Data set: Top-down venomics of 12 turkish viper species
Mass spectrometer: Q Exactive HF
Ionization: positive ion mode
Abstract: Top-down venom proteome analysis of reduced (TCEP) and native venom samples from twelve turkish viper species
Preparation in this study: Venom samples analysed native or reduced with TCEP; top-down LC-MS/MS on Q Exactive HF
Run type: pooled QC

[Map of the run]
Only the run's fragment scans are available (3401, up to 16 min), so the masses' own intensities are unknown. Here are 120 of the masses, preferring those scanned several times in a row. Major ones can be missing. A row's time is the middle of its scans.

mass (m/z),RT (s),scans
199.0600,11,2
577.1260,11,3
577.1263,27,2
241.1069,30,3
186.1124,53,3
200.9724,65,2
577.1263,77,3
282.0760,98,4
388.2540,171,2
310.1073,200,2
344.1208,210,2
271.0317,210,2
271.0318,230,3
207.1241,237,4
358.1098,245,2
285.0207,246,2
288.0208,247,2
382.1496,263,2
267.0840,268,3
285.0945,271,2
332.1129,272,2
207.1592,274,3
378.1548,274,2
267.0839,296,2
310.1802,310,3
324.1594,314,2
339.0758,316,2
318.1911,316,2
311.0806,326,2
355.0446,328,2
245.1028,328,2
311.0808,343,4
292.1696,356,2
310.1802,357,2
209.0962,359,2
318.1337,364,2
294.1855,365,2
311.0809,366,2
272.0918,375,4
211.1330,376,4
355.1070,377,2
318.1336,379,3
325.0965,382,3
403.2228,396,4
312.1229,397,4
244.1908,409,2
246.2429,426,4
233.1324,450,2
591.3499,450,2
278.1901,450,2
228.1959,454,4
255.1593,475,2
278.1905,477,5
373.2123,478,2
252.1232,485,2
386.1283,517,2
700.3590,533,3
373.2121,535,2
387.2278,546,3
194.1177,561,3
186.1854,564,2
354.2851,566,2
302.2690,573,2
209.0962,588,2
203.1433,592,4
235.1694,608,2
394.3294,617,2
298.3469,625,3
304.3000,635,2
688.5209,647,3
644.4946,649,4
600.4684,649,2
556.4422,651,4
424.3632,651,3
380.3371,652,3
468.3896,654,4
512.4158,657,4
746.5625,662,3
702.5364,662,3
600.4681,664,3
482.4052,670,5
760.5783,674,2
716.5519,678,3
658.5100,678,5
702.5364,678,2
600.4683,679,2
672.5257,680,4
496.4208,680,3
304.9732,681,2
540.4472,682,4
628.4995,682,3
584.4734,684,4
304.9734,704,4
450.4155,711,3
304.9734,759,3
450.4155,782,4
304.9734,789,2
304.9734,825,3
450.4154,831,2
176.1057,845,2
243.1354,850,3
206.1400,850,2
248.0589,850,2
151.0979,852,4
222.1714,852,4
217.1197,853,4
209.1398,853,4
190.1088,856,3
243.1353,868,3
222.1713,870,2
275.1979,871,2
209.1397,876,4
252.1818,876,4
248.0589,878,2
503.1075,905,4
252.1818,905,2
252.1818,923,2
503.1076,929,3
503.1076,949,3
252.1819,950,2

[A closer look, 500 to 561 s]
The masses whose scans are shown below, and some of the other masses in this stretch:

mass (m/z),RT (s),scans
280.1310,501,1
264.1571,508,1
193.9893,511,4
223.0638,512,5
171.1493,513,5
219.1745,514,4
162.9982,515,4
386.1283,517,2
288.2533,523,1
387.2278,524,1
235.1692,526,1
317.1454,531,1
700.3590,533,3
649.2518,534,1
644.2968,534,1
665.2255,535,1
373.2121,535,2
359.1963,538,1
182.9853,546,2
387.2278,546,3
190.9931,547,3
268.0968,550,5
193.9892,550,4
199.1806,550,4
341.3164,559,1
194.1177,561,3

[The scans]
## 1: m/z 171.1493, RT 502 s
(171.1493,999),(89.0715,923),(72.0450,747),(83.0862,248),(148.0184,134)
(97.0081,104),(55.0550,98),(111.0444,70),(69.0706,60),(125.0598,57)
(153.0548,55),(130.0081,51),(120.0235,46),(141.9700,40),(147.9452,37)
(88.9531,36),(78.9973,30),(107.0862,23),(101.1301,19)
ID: [M+H]+ of C9H18N2O; best candidate, uncertain: 3-Cyclohexyl-1,1-dimethylurea, CN(C)C(=O)NC1CCCCC1. Confidence 0.50.
Fragment ions:
55.0550 C4H7+
69.0706 C5H9+
72.0450 C3H6NO+
83.0862 C6H11+
89.0715 C3H9N2O+
171.1493 C9H19N2O+ precursor
Possible structures for C9H18N2O [M+H]+ (probability):
3-Cyclohexyl-1,1-dimethylurea, CN(C)C(=O)NC1CCCCC1 (50%)
other (50%)

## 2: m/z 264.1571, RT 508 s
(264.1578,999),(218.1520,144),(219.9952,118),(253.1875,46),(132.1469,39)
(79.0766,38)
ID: Tentative composition C13H23NNaO3+.

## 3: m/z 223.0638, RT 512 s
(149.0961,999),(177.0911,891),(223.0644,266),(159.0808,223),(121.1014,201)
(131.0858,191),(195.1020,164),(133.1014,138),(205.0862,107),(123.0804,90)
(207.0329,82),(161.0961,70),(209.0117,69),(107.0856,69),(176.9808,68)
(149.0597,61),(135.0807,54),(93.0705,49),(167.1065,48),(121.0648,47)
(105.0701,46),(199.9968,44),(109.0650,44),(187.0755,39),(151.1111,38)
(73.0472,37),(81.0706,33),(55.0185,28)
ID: Low-mass fragments fit 135.0807 C9H11O+, 131.0858 C10H11+, 107.0856 C8H11+. Formula: undetermined. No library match.

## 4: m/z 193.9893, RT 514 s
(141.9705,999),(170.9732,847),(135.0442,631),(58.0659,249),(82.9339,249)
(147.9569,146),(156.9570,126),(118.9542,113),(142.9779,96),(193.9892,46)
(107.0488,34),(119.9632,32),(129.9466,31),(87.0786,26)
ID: Reads as inorganic or metal-containing ion. Confidence 0.80.

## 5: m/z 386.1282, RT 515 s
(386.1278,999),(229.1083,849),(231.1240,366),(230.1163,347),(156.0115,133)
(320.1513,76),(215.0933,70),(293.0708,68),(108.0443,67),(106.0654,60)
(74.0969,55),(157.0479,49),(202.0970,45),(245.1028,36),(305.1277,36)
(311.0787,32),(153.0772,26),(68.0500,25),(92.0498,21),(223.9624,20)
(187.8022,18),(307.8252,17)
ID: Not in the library, but it fragments like Sulfapyrazole (Cc1cc(NS(=O)(=O)c2ccc(N)cc2)n(-c2ccccc2)n1) offset by +57.0215 = +C2H3NO. So [M+H]+ of C18H19N5O3S. The link is tentative.
Fragment ions:
68.0500 C4H6N+
92.0498 C6H6N+
106.0654 C7H8N+
108.0443 C6H6NO+
156.0115 C6H6NO2S+
202.0970 C11H12N3O+
215.0933 C11H11N4O+
229.1083 C12H13N4O+
230.1163 C12H14N4O+•
231.1240 C12H15N4O+
293.0708 C12H13N4O3S+
386.1278 C18H20N5O3S+ precursor

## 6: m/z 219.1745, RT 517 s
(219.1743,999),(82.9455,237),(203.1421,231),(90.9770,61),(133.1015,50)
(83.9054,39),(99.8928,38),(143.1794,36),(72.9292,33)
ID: Tentative composition C15H23O+. This scan alone may not settle the call.

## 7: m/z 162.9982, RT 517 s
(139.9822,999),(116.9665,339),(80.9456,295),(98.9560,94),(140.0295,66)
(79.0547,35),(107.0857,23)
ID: Reads as inorganic or metal-containing ion. Confidence 0.80.

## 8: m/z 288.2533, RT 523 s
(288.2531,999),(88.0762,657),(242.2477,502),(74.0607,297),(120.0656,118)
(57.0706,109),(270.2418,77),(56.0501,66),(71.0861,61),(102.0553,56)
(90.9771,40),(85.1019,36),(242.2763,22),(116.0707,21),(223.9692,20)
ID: Ion C16H34NO3+, likely [M+H]+ of C16H33NO3; structure open. Confidence 0.96. Class: Carboxylic acids and derivatives.
Fragment ions:
56.0501 C3H6N+
57.0706 C4H9+
71.0861 C5H11+
74.0607 C3H8NO+
85.1019 C6H13+
88.0762 C4H10NO+
102.0553 C4H8NO2+
120.0656 C4H10NO3+
242.2477 C15H32NO+
288.2531 C16H34NO3+ precursor
Possible structures for C16H33NO3 [M+H]+ (probability):
2-[dodecyl(2-hydroxyethyl)amino]acetic acid, CCCCCCCCCCCCN(CCO)CC(=O)O (25%)
other (75%)

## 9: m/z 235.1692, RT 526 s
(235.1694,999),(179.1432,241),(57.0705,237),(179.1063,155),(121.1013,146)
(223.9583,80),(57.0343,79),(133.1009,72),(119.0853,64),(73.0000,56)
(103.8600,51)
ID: Ion C15H23O2+, likely [M+H]+ of C15H22O2; structure open. Confidence 0.85.
Fragment ions:
57.0343 C3H5O+
57.0705 C4H9+
119.0853 C9H11+
121.1013 C9H13+
133.1009 C10H13+
179.1063 C11H15O2+
179.1432 C12H19O+
235.1694 C15H23O2+ precursor

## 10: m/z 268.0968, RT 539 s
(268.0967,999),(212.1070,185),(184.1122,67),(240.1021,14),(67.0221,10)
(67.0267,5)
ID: Ion formula C16H14NO3+; adduct and structure open. Confidence 1.00.
Fragment ions:
184.1122 C13H14N+
212.1070 C14H14NO+
240.1021 C15H14NO2+
268.0967 C16H14NO3+ precursor

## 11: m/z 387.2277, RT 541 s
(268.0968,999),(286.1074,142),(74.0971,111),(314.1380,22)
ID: Tentative composition C22H31N2O4+. Much of the strong signal is not assigned to this ion.

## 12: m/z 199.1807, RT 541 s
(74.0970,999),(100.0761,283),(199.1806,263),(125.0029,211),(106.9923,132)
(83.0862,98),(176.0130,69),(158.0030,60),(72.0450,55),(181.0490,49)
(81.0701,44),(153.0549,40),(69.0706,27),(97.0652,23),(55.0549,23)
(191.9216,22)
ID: Ion C11H23N2O+, likely [M+H]+ of C11H22N2O; structure open. Confidence 0.95.
Fragment ions:
72.0450 C3H6NO+
74.0970 C4H12N+
81.0701 C6H9+
83.0862 C6H11+
100.0761 C5H10NO+
199.1806 C11H23N2O+ precursor
Possible structures for C11H22N2O [M+H]+ (probability):
3-cyclohexyl-1,1-diethylurea, CCN(CC)C(=O)NC1CCCCC1 (45%)
other (55%)

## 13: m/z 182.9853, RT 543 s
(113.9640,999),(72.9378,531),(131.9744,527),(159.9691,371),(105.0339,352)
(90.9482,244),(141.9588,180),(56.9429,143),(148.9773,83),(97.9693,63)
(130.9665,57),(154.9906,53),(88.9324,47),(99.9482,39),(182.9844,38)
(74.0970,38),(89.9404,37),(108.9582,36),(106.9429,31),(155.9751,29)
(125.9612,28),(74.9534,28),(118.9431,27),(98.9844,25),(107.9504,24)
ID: Reads as inorganic or metal-containing ion. Confidence 0.80.

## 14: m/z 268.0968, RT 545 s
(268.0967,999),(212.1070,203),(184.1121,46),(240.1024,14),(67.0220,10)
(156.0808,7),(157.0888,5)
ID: Ion formula C16H14NO3+; adduct and structure open. Confidence 1.00.
Fragment ions:
184.1121 C13H14N+
212.1070 C14H14NO+
240.1024 C15H14NO2+
268.0967 C16H14NO3+ precursor

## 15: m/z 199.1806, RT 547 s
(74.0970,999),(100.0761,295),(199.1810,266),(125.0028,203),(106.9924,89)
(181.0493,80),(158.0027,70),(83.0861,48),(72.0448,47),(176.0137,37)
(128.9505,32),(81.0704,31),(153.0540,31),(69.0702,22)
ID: Ion C11H23N2O+, likely [M+H]+ of C11H22N2O; structure open. Confidence 0.95.
Fragment ions:
72.0448 C3H6NO+
74.0970 C4H12N+
83.0861 C6H11+
100.0761 C5H10NO+
199.1810 C11H23N2O+ precursor
Possible structures for C11H22N2O [M+H]+ (probability):
3-cyclohexyl-1,1-diethylurea, CCN(CC)C(=O)NC1CCCCC1 (45%)
other (55%)

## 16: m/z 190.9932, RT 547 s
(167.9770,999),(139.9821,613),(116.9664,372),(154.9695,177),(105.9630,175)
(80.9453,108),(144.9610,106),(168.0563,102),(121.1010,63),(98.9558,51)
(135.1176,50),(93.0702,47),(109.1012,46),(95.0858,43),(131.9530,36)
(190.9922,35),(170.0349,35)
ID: Reads as inorganic or metal-containing ion. Confidence 0.80.

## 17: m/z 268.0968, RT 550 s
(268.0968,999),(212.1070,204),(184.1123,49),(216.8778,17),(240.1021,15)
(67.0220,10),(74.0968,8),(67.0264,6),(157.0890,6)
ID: Ion formula C16H14NO3+; adduct and structure open. Confidence 1.00.
Fragment ions:
184.1123 C13H14N+
212.1070 C14H14NO+
240.1021 C15H14NO2+
268.0968 C16H14NO3+ precursor

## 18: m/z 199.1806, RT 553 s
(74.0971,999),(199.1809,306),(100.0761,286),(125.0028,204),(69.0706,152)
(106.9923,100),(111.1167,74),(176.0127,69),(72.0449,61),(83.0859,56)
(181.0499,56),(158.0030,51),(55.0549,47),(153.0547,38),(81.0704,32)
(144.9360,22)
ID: Ion C11H23N2O+, likely [M+H]+ of C11H22N2O; structure open. Confidence 0.94.
Fragment ions:
55.0549 C4H7+
69.0706 C5H9+
72.0449 C3H6NO+
74.0971 C4H12N+
83.0859 C6H11+
100.0761 C5H10NO+
111.1167 C8H15+
199.1809 C11H23N2O+ precursor
Possible structures for C11H22N2O [M+H]+ (probability):
3-cyclohexyl-1,1-diethylurea, CCN(CC)C(=O)NC1CCCCC1 (45%)
other (55%)

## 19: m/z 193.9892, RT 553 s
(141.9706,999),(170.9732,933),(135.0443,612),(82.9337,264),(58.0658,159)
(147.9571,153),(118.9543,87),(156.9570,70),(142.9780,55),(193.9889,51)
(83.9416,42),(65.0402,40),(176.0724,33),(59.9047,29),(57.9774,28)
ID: Reads as inorganic or metal-containing ion. Confidence 0.80.

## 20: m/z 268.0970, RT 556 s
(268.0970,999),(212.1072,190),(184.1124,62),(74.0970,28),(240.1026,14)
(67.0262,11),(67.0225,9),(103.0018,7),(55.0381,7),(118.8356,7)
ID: Ion formula C16H14NO3+; adduct and structure open. Confidence 1.00.
Fragment ions:
184.1124 C13H14N+
212.1072 C14H14NO+
240.1026 C15H14NO2+
268.0970 C16H14NO3+ precursor

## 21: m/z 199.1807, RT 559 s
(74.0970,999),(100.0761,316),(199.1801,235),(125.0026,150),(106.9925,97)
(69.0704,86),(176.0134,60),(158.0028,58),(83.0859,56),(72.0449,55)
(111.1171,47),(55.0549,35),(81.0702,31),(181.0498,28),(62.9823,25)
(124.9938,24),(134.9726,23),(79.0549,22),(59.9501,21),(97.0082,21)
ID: Ion C11H23N2O+, likely [M+H]+ of C11H22N2O; structure open. Confidence 0.94. Class: Organic carbonic acids and derivatives.
Fragment ions:
69.0704 C5H9+
72.0449 C3H6NO+
74.0970 C4H12N+
83.0859 C6H11+
100.0761 C5H10NO+
111.1171 C8H15+
199.1801 C11H23N2O+ precursor
Possible structures for C11H22N2O [M+H]+ (probability):
3-cyclohexyl-1,1-diethylurea, CCN(CC)C(=O)NC1CCCCC1 (45%)
other (55%)

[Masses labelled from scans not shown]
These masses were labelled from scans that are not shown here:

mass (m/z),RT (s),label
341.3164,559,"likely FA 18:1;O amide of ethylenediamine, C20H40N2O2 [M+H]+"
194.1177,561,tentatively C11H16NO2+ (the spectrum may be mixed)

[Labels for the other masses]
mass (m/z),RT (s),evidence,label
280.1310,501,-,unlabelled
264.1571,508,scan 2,tentatively C13H23NNaO3+
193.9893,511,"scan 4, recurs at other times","probably an inorganic or metal-containing ion (perhaps background, or a peak's tail)"
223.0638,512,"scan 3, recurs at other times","unlabelled (perhaps background, or a peak's tail)"
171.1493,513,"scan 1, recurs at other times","tentatively 3-Cyclohexyl-1,1-dimethylurea, C9H18N2O [M+H]+ (perhaps background, or a peak's tail)"
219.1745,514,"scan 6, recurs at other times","tentatively C15H23O+ (perhaps background, or a peak's tail)"
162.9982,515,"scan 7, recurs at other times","probably an inorganic or metal-containing ion (perhaps background, or a peak's tail)"
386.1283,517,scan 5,probably C18H19N5O3S [M+H]+
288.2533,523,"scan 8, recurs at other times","probably C16H33NO3 [M+H]+ (perhaps background, or a peak's tail)"
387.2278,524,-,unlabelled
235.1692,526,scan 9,probably C15H22O2 [M+H]+
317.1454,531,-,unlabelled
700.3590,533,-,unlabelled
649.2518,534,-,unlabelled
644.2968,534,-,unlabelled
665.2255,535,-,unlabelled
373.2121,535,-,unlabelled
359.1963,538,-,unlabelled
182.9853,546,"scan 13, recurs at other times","probably an inorganic or metal-containing ion (perhaps background, or a peak's tail)"
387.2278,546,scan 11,tentatively C22H31N2O4+ (the spectrum may be mixed)
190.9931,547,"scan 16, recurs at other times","probably an inorganic or metal-containing ion (perhaps background, or a peak's tail)"
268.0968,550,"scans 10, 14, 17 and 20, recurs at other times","C16H14NO3+ (perhaps background, or a peak's tail)"
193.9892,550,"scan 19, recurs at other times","probably an inorganic or metal-containing ion (perhaps background, or a peak's tail)"
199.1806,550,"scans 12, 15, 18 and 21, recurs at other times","probably C11H22N2O [M+H]+ (perhaps background, or a peak's tail)"